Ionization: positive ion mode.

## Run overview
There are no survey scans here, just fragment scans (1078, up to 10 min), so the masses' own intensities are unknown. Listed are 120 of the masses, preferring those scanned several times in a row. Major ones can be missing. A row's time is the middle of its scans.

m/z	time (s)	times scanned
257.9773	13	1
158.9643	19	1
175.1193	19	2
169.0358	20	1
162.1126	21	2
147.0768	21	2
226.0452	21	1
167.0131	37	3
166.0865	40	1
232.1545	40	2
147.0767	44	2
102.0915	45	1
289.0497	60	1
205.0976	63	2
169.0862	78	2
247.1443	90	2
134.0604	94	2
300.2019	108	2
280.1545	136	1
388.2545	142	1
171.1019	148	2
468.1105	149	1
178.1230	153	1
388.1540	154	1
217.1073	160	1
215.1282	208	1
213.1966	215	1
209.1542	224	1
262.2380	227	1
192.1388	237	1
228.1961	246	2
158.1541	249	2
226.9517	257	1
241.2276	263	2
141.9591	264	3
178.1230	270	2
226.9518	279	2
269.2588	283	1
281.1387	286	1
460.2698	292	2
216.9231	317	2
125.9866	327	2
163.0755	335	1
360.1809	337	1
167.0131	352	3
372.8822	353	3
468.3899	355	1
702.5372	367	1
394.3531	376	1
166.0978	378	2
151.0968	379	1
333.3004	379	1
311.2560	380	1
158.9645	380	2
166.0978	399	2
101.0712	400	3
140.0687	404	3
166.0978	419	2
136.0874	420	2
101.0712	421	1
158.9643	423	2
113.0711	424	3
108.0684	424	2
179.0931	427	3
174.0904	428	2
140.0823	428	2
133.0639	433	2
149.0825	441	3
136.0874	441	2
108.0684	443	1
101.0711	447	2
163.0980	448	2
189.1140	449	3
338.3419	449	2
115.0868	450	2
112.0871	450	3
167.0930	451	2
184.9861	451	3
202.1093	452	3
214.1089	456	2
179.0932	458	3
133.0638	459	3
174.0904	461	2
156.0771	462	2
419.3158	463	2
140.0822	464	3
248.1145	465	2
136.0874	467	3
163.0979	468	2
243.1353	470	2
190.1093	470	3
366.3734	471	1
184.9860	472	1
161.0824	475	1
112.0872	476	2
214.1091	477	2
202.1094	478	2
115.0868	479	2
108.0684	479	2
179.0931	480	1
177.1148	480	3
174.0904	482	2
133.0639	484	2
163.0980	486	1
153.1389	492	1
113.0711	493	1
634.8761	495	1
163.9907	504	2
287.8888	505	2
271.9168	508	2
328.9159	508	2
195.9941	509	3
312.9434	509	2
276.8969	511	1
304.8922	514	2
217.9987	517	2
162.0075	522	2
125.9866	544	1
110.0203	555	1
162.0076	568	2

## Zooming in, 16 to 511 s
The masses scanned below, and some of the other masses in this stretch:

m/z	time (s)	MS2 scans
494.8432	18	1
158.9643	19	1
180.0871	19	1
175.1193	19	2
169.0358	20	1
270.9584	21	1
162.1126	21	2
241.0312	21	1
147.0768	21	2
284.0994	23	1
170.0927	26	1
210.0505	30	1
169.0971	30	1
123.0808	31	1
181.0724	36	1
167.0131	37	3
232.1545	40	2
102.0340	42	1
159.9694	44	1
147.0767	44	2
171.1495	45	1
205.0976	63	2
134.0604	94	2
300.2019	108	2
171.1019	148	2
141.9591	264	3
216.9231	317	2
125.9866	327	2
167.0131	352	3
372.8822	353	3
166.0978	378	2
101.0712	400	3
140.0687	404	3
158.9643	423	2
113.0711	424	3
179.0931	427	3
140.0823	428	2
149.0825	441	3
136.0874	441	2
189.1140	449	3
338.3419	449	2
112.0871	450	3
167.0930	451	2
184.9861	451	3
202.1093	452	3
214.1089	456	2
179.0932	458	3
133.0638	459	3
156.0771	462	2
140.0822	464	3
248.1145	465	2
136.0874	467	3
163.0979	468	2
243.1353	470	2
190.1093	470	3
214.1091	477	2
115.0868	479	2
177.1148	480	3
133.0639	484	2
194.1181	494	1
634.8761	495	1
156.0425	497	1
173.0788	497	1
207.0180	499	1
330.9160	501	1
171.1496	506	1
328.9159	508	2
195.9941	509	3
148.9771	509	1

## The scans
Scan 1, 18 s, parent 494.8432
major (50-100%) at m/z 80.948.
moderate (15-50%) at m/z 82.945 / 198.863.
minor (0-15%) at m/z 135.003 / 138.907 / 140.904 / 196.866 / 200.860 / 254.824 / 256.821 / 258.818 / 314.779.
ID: Reads as inorganic or metal-containing ion. (p = 0.80)

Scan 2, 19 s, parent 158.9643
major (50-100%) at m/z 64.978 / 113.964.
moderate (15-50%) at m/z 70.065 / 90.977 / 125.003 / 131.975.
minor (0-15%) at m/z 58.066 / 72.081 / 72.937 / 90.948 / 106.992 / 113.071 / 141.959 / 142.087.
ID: Reads as salt cluster ion. A better scan would help confirm this. (p = 0.78)

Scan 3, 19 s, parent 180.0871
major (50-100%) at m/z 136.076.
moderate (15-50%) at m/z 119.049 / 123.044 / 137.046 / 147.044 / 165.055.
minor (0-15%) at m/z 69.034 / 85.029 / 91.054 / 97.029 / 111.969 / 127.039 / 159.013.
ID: Ion formula probably C6H14NO5+. A better scan would help confirm this. Some main peaks are unassigned, so the spectrum may be mixed.

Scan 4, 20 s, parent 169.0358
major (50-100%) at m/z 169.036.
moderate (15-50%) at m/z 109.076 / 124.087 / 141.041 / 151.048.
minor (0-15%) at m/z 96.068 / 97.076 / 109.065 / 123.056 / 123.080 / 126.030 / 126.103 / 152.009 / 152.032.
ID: The ion is C5H5N4O3+.

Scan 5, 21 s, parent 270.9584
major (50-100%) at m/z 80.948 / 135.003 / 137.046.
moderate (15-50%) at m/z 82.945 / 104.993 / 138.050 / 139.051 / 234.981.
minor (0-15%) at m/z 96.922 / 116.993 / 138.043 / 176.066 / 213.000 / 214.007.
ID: Precursor loses HCl to 234.981.

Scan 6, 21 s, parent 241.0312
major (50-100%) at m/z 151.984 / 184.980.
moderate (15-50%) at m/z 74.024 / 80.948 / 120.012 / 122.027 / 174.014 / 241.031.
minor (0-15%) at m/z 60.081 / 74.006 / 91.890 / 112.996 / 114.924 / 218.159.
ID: Best structure, with high confidence: Cystine, NC(CSSCC(N)C(=O)O)C(=O)O (C6H12N2O4S2, [M+H]+).

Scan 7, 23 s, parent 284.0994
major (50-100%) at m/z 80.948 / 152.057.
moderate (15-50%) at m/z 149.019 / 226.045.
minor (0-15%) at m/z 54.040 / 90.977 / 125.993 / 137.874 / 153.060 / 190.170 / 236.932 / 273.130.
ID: [M+H]+ of C10H13N5O5; a weak lead is Guanosine, Nc1nc2c(ncn2C2OC(CO)C(O)C2O)c(=O)[nH]1 or something close to it. Another ion of the same compound would help confirm this. (p = 0.54).
Annotated peaks: 149.019: C3H5N2O5+ | 152.057: C5H6N5O+

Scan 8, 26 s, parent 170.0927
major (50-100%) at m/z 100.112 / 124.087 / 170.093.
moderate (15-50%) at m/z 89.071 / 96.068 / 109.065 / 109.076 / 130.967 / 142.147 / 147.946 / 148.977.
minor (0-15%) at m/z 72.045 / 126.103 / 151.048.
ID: Likely formula C7H11N3O2 ([M+H]+, ion C7H12N3O2+).

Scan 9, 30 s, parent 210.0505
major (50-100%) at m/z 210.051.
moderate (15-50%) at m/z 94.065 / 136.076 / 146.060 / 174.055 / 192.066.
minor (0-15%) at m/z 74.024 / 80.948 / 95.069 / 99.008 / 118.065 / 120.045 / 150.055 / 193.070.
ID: Fragments with one fitting formula: 99.008 C4H3O3+, 74.024 C2H4NO2+.

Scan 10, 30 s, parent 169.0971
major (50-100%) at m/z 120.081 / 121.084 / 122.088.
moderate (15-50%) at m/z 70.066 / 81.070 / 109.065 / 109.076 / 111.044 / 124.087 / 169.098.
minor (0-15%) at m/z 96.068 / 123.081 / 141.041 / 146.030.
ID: Ion formula probably C8H13N2O2+.

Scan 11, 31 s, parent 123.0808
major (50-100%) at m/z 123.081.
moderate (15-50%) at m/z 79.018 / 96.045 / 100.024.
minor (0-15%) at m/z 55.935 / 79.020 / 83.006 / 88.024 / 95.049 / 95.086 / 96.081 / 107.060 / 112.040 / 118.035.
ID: Likely formula C8H10O ([M+H]+, ion C8H11O+).

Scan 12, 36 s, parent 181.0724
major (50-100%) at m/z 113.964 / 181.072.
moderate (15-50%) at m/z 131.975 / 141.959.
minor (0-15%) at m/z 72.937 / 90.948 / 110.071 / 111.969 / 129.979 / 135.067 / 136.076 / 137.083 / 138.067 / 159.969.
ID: The ion is C7H9N4O2+. Some main peaks are unassigned, so the spectrum may be mixed.

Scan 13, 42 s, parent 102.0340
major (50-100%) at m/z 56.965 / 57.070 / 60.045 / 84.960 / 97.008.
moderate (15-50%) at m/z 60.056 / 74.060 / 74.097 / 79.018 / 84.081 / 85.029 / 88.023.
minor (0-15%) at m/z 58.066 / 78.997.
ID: Unknown.

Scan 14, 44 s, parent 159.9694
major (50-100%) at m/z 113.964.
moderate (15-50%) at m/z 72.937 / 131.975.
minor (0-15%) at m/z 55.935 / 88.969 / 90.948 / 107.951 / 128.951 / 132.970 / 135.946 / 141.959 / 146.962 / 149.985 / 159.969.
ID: Reads as inorganic or metal-containing ion. (p = 0.80)

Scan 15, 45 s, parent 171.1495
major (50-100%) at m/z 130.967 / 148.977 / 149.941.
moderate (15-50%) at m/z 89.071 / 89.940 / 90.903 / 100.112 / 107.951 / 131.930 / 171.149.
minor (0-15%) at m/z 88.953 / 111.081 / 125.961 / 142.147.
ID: Likely formula C9H18N2O ([M+H]+, ion C9H19N2O+). Some main peaks are unassigned, so the spectrum may be mixed.

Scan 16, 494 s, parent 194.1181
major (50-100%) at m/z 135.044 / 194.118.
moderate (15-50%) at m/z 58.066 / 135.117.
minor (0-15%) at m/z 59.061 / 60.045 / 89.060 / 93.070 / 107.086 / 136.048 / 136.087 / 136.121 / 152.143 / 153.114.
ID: Ion formula probably C11H16NO2+. (p = 0.80).
Annotated peaks: 58.066: C3H8N+ | 60.045: C2H6NO+ | 93.070: C7H9+ | 107.086: C8H11+ | 135.044: C8H7O2+ | 135.117: C10H15+ | 194.118: C11H16NO2+ (precursor)

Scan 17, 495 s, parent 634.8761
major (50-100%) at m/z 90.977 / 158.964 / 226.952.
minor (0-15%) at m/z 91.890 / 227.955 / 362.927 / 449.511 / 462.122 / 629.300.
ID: Reads as salt cluster ion. (p = 0.80)

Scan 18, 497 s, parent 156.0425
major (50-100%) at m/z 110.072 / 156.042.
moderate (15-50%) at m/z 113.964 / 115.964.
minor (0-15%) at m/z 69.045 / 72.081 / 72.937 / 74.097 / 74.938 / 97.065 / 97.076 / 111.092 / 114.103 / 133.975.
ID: Ion formula probably C3H11NO4P+. The call may need more than this one scan. Some main peaks are unassigned, so the spectrum may be mixed.

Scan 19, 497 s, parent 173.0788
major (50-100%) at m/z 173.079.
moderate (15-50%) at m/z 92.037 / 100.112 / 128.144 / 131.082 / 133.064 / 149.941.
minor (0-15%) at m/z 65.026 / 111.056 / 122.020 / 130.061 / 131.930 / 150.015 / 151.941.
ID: Ion formula probably C6H14NaO4+. The call may need more than this one scan. Some main peaks are unassigned, so the spectrum may be mixed.

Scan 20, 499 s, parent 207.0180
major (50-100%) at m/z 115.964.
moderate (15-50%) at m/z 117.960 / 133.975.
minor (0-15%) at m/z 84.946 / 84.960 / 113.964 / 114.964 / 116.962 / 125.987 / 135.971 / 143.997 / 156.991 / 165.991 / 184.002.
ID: Reads as inorganic or metal-containing ion. (p = 0.80)

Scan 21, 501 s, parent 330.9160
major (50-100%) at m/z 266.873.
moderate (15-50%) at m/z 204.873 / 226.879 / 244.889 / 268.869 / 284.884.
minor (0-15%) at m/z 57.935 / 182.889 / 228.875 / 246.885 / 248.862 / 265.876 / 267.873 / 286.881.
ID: Reads as inorganic or metal-containing ion. (p = 0.80)

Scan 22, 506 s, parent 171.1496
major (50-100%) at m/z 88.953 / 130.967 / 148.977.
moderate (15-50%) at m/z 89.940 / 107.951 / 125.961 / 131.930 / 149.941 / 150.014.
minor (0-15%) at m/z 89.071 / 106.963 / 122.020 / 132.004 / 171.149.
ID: Ion formula probably C9H19N2O+. A better scan would help confirm this. Some main peaks are unassigned, so the spectrum may be mixed.

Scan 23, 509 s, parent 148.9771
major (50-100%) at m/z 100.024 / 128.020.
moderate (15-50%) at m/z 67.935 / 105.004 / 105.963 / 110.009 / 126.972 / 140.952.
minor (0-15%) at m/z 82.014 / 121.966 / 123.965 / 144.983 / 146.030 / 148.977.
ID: Reads as inorganic or metal-containing ion. A better scan would help confirm this. (p = 0.76)

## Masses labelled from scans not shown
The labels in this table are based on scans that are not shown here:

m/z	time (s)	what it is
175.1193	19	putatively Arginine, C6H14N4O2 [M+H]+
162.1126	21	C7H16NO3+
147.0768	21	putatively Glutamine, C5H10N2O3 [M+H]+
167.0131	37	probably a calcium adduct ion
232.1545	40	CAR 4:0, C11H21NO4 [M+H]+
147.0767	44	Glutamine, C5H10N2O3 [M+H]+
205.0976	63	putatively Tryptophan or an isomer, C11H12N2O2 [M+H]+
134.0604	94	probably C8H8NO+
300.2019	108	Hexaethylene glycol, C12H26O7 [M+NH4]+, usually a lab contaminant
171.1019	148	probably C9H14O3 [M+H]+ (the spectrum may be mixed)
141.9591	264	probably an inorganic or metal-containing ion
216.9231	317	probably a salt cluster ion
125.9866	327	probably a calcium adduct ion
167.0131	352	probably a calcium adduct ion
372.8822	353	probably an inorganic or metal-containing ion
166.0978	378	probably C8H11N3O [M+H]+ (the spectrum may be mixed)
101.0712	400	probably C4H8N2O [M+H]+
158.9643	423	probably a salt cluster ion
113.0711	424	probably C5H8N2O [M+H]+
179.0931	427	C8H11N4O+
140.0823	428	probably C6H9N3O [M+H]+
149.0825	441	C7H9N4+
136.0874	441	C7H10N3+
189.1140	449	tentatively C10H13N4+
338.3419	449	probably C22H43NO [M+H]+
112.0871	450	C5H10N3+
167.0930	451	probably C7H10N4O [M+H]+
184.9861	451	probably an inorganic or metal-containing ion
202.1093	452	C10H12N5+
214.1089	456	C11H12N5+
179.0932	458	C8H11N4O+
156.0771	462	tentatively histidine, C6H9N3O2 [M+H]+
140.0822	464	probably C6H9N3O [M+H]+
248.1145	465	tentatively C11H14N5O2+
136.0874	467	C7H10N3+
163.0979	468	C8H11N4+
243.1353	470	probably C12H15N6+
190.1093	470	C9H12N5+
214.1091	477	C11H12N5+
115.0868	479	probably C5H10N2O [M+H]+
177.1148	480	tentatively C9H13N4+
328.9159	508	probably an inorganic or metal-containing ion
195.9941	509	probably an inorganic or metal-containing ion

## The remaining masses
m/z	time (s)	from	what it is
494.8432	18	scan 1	probably an inorganic or metal-containing ion
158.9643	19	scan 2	probably a salt cluster ion
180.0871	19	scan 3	tentatively C6H14NO5+ (the spectrum may be mixed)
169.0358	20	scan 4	probably C5H5N4O3+
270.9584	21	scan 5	not assigned
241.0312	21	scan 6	likely Cystine, C6H12N2O4S2 [M+H]+
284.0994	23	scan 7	tentatively Guanosine or an isomer, C10H13N5O5 [M+H]+
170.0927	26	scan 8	probably C7H11N3O2 [M+H]+
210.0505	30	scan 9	not assigned
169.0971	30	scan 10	tentatively C8H13N2O2+
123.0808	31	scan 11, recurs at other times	probably C8H10O [M+H]+ (perhaps background, or a peak's tail)
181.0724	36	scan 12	probably C7H9N4O2+ (the spectrum may be mixed)
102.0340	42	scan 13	not assigned
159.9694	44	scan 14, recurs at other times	probably an inorganic or metal-containing ion (perhaps background, or a peak's tail)
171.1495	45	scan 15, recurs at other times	probably C9H18N2O [M+H]+ (the spectrum may be mixed) (perhaps background, or a peak's tail)
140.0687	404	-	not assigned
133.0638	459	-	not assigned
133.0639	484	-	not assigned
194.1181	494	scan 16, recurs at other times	tentatively C11H16NO2+ (perhaps background, or a peak's tail)
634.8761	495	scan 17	probably a salt cluster ion
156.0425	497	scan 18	tentatively C3H11NO4P+ (the spectrum may be mixed)
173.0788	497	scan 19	tentatively C6H14NaO4+ (the spectrum may be mixed)
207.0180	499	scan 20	probably an inorganic or metal-containing ion
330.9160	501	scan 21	probably an inorganic or metal-containing ion
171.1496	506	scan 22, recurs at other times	tentatively C9H19N2O+ (the spectrum may be mixed) (perhaps background, or a peak's tail)
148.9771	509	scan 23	probably an inorganic or metal-containing ion